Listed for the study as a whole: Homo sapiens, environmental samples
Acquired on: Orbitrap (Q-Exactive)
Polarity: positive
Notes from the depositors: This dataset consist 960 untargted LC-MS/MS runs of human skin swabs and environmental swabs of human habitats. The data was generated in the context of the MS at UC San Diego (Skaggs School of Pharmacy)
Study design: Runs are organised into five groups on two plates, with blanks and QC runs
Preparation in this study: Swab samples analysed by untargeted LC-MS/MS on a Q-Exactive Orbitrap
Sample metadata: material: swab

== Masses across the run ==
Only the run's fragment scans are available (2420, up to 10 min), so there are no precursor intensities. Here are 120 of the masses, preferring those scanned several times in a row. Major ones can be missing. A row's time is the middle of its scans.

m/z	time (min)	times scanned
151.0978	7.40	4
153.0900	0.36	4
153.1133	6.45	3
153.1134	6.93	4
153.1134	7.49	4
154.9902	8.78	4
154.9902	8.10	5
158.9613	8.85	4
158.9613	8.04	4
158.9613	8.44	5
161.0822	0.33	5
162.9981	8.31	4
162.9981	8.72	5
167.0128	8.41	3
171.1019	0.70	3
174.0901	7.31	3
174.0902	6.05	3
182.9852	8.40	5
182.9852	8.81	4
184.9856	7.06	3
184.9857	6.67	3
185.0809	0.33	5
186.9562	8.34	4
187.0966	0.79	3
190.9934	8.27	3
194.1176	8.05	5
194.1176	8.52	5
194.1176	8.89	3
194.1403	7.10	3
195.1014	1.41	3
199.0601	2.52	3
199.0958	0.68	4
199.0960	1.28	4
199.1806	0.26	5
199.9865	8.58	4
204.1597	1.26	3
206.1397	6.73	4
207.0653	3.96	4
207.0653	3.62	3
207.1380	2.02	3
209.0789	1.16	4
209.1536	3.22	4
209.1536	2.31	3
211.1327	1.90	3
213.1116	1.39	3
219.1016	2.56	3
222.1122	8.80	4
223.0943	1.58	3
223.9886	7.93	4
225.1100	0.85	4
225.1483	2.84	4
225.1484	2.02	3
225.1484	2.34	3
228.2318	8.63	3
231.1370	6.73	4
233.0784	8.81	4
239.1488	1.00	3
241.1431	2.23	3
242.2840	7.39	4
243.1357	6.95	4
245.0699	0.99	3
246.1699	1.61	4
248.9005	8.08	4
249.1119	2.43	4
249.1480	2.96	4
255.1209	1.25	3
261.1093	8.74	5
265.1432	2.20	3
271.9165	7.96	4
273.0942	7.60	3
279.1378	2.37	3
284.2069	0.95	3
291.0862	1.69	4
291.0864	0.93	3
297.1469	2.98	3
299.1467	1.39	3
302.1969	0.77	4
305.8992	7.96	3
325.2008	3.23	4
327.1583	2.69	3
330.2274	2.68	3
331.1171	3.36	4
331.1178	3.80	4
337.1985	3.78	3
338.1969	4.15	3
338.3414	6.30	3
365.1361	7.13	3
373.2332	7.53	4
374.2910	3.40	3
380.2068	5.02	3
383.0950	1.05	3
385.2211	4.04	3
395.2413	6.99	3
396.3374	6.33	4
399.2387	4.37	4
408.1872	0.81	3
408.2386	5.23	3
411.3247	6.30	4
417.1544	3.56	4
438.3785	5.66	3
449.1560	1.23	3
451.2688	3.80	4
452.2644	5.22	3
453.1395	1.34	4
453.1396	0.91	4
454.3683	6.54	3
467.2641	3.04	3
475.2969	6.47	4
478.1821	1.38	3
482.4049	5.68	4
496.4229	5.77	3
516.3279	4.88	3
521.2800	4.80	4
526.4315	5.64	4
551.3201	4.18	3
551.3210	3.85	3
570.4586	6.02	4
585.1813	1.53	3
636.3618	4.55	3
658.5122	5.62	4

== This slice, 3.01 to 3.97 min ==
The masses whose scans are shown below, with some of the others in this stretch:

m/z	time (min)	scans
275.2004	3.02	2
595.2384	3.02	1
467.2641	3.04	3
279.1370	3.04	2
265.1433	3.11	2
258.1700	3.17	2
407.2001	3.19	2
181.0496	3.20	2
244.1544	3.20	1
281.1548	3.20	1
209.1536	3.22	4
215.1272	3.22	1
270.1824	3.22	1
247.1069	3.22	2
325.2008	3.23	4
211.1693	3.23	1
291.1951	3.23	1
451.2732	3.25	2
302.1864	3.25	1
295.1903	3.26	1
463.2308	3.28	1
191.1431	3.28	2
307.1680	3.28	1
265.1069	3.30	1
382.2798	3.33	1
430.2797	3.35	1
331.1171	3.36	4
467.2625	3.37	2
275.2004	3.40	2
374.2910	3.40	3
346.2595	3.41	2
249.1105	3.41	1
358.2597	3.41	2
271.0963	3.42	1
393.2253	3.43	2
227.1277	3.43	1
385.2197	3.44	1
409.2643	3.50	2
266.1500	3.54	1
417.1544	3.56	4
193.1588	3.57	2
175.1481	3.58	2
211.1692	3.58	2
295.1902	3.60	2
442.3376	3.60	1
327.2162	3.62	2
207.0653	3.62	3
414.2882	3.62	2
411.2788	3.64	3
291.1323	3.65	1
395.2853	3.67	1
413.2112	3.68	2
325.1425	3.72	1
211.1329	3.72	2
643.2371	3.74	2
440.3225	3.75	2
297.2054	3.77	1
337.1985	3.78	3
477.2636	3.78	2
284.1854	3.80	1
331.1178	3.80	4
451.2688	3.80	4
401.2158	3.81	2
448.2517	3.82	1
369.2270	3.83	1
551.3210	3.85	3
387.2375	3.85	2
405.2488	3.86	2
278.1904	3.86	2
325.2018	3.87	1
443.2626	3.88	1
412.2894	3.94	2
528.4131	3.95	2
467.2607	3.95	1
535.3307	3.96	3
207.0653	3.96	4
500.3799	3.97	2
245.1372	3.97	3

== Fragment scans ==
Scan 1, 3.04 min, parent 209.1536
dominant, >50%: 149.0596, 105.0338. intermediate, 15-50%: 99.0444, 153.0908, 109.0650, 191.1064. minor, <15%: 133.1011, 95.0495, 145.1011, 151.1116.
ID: Precursor loses C4H8 to 153.0908. Likely formula C13H20O2 ([M+H]+, ion C13H21O2+). Confidence 0.95.
Structure candidates for C13H20O2 [M+H]+, most likely first:
  CC(=O)C=CC12OC1(C)CCCC2(C)C 0.06
  hydroxy-beta-ionone, CC(=O)C=CC1=C(C)CC(O)CC1(C)C 0.04
  something else 0.90

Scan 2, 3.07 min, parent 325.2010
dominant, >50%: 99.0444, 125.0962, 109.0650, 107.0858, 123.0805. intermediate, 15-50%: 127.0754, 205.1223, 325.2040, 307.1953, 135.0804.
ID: Likely formula C18H28O5 ([M+H]+, ion C18H29O5+). Confidence 0.86.
Structure candidates for C18H28O5 [M+H]+, most likely first:
  Hymeglusin, CC(=CC(=O)O)C=C(C)CC(C)CCCCC1OC(=O)C1CO 0.09
  CC12CC3OCCCC3OC1CC1OC3CCCOC3CC1O2 0.05
  something else 0.86

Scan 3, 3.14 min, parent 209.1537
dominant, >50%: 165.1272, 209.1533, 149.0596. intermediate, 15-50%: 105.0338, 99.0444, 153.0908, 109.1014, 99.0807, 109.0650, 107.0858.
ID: Precursor loses C4H8 to 153.0908. Likely formula C13H20O2 ([M+H]+, ion C13H21O2+). Confidence 0.87.

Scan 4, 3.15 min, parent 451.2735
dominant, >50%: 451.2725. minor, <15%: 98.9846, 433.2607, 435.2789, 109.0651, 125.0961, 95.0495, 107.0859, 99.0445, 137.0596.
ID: By mass alone: 109.0651 C7H9O+, 107.0859 C8H11+, 99.0445 C5H7O2+, 95.0495 C6H7O+. No formula scored well. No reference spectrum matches.

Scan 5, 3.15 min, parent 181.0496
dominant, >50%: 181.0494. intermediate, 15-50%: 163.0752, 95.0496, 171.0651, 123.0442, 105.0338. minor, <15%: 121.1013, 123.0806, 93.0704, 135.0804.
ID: Precursor loses C3H2O3 to 95.0496. Composition C9H9O4+; not identified further.

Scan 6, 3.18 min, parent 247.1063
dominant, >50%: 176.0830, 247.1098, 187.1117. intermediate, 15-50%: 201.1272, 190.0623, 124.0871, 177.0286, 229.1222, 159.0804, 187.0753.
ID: By mass alone: 124.0871 C6H10N3+. No formula scored well. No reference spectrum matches.

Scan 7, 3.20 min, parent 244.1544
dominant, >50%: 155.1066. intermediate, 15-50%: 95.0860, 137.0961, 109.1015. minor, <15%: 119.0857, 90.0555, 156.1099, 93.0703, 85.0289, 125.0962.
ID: Composition C12H22NO4+; not identified further. Confidence 1.00.

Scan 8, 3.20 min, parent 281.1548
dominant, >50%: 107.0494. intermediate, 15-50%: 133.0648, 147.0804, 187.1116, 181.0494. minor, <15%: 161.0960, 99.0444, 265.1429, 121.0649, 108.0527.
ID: Composition C19H21O2+; not identified further. Confidence 0.98.

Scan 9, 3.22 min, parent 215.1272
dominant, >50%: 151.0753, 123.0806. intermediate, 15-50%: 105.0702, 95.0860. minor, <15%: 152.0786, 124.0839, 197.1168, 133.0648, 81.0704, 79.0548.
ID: Composition C11H19O4+; not identified further. Confidence 1.00.

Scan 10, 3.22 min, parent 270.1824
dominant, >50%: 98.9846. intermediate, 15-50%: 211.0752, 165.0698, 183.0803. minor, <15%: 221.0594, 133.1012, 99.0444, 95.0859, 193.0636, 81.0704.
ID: By mass alone: 99.0444 C5H7O2+, 95.0859 C7H11+, 81.0704 C6H9+. No formula scored well. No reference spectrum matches.

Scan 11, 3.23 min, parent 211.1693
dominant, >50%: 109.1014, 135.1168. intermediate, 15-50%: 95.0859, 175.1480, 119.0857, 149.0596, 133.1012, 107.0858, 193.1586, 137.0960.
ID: Composition C13H23O2+; not identified further. Confidence 1.00.

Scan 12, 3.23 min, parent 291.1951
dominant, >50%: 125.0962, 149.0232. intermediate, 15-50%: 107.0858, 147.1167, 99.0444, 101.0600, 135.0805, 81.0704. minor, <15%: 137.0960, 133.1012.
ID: Composition C18H27O3+; not identified further. Confidence 1.00.

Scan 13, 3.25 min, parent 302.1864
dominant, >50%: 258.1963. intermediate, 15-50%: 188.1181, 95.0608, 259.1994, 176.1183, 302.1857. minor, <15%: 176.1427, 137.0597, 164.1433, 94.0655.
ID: Formula only (level 4): C17H23N3O2, [M+H]+.

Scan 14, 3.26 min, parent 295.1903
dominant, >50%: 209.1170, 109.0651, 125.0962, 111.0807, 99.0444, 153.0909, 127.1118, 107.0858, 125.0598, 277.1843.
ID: Likely formula C17H26O4 ([M+H]+, ion C17H27O4+). Confidence 0.91.

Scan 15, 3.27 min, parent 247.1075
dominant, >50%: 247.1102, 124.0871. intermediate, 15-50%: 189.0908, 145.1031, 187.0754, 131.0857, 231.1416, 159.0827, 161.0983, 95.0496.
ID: By mass alone: 131.0857 C10H11+, 124.0871 C6H10N3+, 95.0496 C6H7O+. No formula scored well. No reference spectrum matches.

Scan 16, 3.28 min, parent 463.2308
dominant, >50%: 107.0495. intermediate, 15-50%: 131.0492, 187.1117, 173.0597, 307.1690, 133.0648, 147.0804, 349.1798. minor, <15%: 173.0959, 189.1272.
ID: C25H34O8, [M+H]+: 2-[1,7-bis(4-hydroxyphenyl)heptan-3-yloxy]-6-(hydroxymethyl)oxane-3,4,5-triol or an isomer (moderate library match). C(CCC(CCc1ccc(O)cc1)OC1OC(CO)C(O)C(O)C1O)Cc1ccc(O)cc1. Compound class: Diarylheptanoids.

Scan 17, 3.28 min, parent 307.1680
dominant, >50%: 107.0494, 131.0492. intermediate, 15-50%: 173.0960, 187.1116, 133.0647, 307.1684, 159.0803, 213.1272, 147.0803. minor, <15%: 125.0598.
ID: Composition C21H23O2+; not identified further. Confidence 0.98.

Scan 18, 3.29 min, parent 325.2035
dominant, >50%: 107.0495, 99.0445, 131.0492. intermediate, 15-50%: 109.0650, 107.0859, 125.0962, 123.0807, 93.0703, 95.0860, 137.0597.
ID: By mass alone: 109.0650 C7H9O+, 107.0859 C8H11+, 107.0495 C7H7O+, 99.0445 C5H7O2+, 93.0703 C7H9+. Formula candidates: C17H30N2O2P+, score 0.20; C15H33O5S+, score 0.14. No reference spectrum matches.

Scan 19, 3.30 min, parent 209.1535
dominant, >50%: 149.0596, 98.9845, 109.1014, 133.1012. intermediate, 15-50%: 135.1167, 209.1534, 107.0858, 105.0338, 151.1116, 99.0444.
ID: Composition C13H21O2+; not identified further. Confidence 1.00.

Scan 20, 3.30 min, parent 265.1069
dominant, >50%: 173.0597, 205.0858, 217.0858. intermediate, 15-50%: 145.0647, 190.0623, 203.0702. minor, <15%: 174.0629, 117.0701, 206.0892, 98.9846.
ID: Composition C14H17O5+; not identified further. Confidence 1.00.

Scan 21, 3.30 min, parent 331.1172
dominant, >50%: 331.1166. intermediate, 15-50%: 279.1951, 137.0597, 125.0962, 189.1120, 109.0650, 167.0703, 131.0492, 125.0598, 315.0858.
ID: Ion formula probably C18H19O6+. A better scan would help confirm this. Confidence 0.86.

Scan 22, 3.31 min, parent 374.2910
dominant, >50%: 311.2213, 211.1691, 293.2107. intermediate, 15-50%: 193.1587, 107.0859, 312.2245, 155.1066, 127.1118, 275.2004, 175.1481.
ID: Ion formula probably C20H40NO5+. A better scan would help confirm this. Confidence 0.84.

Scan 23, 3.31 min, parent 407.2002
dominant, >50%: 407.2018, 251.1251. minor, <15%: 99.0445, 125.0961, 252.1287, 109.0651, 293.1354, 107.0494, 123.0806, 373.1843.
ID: By mass alone: 109.0651 C7H9O+, 107.0494 C7H7O+, 99.0445 C5H7O2+. No formula scored well. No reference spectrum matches.

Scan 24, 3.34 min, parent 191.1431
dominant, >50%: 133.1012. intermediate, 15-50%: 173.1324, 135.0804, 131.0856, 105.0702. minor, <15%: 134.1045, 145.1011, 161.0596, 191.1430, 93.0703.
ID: This mass peaks at the same time as that of scan 1, and the two masses fit one molecule, C13H20O2, as [M+H]+ there and [M+H-H2O]+ here. So this ion is probably C13H19O+.

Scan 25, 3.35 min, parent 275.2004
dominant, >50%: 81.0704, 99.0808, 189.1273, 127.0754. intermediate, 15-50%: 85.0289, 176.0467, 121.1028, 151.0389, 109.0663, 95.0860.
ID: Composition C18H27O2+; not identified further. Confidence 1.00.

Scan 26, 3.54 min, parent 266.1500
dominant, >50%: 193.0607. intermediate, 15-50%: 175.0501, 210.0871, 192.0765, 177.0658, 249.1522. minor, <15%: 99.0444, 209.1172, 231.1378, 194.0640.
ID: Precursor loses C4H8 to 210.0871. By mass alone: 99.0444 C5H7O2+. Formula candidates: C13H20N3O3+, score 0.83. The first would be C13H19N3O3 as [M+H]+. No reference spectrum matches.

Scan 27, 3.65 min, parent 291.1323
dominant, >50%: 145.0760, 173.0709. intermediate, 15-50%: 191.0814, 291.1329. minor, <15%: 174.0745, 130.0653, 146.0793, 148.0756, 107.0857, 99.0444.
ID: Ion formula probably C15H19N2O4+. The call may need more than this one scan. Confidence 0.82.
Structure candidates for C15H18N2O4 [M+H]+, most likely first:
  COC(=O)CCC1NC(=O)C(Cc2ccccc2)NC1=O 0.46
  something else 0.54

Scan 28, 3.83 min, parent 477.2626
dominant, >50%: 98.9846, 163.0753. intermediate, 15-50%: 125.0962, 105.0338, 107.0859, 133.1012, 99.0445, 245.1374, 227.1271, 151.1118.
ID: By mass alone: 151.1118 C10H15O+, 107.0859 C8H11+, 99.0445 C5H7O2+. Formula candidates: C23H42O8P+, score 0.16. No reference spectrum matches.

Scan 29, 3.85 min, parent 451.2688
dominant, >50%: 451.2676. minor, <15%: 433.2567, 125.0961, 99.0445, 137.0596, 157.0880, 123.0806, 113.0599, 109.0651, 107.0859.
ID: The ion is best explained as C25H39O7+.

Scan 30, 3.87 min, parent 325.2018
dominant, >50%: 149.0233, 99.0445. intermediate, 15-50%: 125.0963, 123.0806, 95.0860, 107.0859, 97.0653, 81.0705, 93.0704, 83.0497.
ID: Likely formula C18H28O5 ([M+H]+, ion C18H29O5+). Confidence 0.87.
Structure candidates for C18H28O5 [M+H]+, most likely first:
  Hymeglusin, CC(=CC(=O)O)C=C(C)CC(C)CCCCC1OC(=O)C1CO 0.09
  CC12CC3OCCCC3OC1CC1OC3CCCOC3CC1O2 0.05
  something else 0.86

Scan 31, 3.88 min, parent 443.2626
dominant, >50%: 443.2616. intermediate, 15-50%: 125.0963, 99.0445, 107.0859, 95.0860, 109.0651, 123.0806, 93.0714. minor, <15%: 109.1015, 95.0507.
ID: By mass alone: 109.1015 C8H13+, 109.0651 C7H9O+, 107.0859 C8H11+, 99.0445 C5H7O2+, 95.0860 C7H11+. No formula scored well. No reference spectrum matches. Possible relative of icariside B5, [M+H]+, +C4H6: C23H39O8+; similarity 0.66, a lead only.

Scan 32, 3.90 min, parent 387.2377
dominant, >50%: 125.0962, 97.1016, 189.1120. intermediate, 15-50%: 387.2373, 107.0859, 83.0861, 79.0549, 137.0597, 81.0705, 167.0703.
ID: Composition C20H35O7+; not identified further. Confidence 0.97.

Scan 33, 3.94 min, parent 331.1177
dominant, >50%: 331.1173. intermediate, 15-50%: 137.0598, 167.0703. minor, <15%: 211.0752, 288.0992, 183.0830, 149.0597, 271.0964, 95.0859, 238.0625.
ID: Likely formula C18H18O6 ([M+H]+, ion C18H19O6+). Confidence 0.82.

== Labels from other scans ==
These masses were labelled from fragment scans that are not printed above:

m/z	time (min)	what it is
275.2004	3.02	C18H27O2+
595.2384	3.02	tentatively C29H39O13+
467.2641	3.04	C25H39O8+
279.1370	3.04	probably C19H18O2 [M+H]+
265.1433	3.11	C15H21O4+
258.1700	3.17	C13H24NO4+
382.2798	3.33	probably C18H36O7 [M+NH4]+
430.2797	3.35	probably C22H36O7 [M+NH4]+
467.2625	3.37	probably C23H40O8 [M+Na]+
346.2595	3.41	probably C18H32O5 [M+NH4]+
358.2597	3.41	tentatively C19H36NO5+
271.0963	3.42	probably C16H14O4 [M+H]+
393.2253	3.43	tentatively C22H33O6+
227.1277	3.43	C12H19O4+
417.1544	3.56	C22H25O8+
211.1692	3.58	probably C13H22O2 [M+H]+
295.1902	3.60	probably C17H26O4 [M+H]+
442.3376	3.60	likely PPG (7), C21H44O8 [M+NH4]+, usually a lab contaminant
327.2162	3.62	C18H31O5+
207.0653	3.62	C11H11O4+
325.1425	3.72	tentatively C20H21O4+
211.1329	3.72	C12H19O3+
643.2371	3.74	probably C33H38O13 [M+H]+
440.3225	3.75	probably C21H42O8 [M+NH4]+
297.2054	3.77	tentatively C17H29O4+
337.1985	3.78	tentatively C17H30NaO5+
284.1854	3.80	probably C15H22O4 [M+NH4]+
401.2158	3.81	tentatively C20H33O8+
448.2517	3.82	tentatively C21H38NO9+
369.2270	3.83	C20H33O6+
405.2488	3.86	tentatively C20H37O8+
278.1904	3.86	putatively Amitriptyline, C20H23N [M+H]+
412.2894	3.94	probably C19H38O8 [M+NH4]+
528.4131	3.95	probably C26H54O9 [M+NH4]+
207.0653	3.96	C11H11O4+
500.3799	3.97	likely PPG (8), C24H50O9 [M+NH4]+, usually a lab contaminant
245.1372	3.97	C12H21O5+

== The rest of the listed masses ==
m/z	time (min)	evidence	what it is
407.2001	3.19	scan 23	no label
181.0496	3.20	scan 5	probably C9H9O4+
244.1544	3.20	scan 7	C12H22NO4+
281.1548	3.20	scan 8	C19H21O2+
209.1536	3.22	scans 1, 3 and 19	probably C13H20O2 [M+H]+
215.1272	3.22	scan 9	C11H19O4+
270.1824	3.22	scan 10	no label
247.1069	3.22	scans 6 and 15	no label
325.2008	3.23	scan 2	probably C18H28O5 [M+H]+
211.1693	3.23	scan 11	C13H23O2+
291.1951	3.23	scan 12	C18H27O3+
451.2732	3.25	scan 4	no label
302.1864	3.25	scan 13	probably C17H23N3O2 [M+H]+
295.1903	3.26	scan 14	probably C17H26O4 [M+H]+
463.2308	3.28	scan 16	tentatively 2-[1,7-bis(4-hydroxyphenyl)heptan-3-yloxy]-6-(hydroxymethyl)oxane-3,4,5-triol or an isomer, C25H34O8 [M+H]+
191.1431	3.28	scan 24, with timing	probably [M+H-H2O]+ of the molecule that gives 209.1536 (C13H20O2)
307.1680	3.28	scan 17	C21H23O2+
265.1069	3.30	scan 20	C14H17O5+
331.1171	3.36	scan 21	tentatively C18H19O6+
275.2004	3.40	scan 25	C18H27O2+
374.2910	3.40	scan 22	tentatively C20H40NO5+
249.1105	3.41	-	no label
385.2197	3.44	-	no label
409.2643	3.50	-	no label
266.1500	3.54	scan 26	no label
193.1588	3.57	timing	probably [M+H-H2O]+ of the molecule that gives 211.1692 (C13H22O2)
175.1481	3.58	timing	probably [M+H-2H2O]+ of the molecule that gives 211.1692 (C13H22O2)
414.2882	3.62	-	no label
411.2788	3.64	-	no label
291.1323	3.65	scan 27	tentatively C15H19N2O4+
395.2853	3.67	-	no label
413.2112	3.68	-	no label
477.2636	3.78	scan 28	no label
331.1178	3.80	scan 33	probably C18H18O6 [M+H]+
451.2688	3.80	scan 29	C25H39O7+
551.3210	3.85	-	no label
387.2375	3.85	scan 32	C20H35O7+
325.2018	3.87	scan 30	probably C18H28O5 [M+H]+
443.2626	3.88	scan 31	no label
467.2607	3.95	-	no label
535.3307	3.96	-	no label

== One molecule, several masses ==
- At 3.22 min, 2 masses probably come from one molecule, C13H20O2: 209.1536 [M+H]+ and 191.1431 [M+H-H2O]+.
- At 3.58 min, 3 masses probably come from one molecule, C13H22O2: 211.1692 [M+H]+, 193.1588 [M+H-H2O]+ and 175.1481 [M+H-2H2O]+.